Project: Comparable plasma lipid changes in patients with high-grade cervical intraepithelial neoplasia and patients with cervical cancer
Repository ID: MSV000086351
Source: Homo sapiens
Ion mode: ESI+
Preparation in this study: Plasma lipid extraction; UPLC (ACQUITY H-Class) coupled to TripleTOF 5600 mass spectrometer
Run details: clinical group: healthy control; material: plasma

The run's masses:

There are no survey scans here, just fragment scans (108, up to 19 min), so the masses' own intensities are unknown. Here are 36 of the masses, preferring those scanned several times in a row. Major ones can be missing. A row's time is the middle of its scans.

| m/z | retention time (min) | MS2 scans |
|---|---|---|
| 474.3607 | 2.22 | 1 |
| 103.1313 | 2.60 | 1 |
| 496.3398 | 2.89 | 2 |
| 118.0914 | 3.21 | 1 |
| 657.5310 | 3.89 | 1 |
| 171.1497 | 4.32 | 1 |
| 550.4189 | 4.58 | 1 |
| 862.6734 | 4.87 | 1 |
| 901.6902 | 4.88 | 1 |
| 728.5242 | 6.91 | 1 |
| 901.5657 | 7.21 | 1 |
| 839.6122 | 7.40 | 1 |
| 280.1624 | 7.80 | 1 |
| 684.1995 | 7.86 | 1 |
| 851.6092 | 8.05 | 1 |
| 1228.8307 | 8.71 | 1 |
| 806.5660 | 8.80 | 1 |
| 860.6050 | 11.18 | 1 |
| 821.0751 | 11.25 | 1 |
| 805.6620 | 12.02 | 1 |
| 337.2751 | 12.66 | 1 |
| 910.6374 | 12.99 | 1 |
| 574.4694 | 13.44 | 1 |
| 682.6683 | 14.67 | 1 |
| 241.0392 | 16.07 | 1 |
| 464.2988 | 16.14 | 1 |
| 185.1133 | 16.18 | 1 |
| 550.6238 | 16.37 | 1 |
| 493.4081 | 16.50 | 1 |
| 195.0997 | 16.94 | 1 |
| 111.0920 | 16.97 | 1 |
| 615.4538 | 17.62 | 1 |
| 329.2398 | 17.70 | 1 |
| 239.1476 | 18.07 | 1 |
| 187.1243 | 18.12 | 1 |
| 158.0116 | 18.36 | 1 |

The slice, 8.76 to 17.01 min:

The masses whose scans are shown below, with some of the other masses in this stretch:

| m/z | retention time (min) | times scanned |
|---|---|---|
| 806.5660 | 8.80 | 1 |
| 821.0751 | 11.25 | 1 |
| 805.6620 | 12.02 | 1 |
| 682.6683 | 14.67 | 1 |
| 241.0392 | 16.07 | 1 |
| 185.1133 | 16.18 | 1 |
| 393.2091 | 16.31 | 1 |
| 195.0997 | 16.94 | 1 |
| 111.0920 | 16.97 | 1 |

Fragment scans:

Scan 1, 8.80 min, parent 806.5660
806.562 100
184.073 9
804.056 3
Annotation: Likely formula C46H80NO8P ([M+H]+, ion C46H81NO8P+).

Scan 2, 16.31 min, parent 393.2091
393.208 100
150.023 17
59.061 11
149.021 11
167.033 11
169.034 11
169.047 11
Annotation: Best ion formula, uncertain: C25H29O4+.

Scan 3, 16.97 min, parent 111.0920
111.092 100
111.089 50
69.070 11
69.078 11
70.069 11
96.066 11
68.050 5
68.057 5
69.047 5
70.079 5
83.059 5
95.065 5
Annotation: Best ion formula, uncertain: C6H11N2+.

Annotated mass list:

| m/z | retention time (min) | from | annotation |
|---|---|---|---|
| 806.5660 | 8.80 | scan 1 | probably C46H80NO8P [M+H]+ |
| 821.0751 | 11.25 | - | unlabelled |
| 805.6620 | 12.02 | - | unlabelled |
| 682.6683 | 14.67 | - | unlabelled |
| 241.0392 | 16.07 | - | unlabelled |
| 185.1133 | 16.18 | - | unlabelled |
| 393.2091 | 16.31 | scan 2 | tentatively C25H29O4+ |
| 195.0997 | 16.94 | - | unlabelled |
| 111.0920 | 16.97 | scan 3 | tentatively C6H11N2+ |